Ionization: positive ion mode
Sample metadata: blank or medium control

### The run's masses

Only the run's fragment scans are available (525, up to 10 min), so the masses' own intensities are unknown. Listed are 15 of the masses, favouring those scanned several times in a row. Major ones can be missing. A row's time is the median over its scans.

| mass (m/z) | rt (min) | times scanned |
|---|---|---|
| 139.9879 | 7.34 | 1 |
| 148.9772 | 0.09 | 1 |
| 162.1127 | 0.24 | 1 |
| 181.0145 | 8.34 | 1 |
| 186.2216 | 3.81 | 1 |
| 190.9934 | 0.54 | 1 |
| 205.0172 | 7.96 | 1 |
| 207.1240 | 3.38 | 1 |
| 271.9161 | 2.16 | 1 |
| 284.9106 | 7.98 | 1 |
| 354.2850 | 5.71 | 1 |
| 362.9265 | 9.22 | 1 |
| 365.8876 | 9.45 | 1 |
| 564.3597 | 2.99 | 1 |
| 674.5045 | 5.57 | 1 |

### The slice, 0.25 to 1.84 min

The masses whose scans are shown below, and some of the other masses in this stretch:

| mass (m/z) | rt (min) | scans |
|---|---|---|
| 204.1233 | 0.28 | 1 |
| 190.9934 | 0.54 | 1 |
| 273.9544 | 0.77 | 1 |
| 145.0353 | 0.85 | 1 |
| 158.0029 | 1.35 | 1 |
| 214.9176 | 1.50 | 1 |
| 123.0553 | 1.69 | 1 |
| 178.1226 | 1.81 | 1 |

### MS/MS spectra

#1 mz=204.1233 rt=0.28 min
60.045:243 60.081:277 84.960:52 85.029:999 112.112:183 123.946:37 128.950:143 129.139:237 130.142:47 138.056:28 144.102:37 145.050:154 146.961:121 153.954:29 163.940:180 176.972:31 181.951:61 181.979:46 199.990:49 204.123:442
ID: Composition C9H18NO4+; not identified further. Confidence 1.00.
Annotated peaks:
  204.123 precursor
  145.050 C6H9O4+ (C3H9N lost)
  112.112 C7H14N+ (C2H4O4 lost)
  85.029 C4H5O2+ (C5H13NO2 lost)
  60.081 C3H10N+ (C6H8O4 lost)
  60.045 C2H6NO+ (C7H12O3 lost)

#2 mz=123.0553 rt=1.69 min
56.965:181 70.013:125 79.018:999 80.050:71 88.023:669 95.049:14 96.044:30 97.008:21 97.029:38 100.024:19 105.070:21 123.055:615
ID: C6H7N2O+; most likely C6H6N2O as [M+H]+. No structure assigned. Confidence 0.97. Class: Pyridines and derivatives.
Annotated peaks:
  123.055 precursor
  80.050 C5H6N+ (HNCO lost)
  79.018 C5H3O+ (CH4N2 lost)
Structure candidates for C6H6N2O [M+H]+, most likely first:
  Nicotinamide, NC(=O)c1cccnc1, p=0.42
  something else, p=0.58

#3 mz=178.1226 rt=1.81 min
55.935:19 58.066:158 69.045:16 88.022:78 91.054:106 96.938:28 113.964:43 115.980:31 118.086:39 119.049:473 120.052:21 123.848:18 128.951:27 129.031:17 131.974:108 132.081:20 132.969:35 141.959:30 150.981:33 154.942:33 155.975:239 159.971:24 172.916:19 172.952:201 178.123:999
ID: Composition C11H16NO+; not identified further. Confidence 0.99.
Annotated peaks:
  178.123 precursor
  132.081 C9H10N+ (C2H6O lost)
  119.049 C8H7O+ (C3H9N lost)
  91.054 C7H7+ (C4H9NO lost)
  58.066 C3H8N+ (C8H8O lost)

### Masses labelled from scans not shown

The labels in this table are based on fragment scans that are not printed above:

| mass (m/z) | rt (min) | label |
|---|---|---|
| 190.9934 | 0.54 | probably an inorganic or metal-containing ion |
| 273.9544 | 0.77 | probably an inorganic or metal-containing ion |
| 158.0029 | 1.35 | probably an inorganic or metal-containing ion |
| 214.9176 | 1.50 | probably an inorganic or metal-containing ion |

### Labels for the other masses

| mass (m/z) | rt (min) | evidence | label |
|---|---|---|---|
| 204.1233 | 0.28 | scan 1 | C9H18NO4+ |
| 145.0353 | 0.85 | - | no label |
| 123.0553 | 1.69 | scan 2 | probably C6H6N2O [M+H]+ |
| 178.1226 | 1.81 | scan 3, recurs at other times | C11H16NO+ (perhaps background, or a peak's tail) |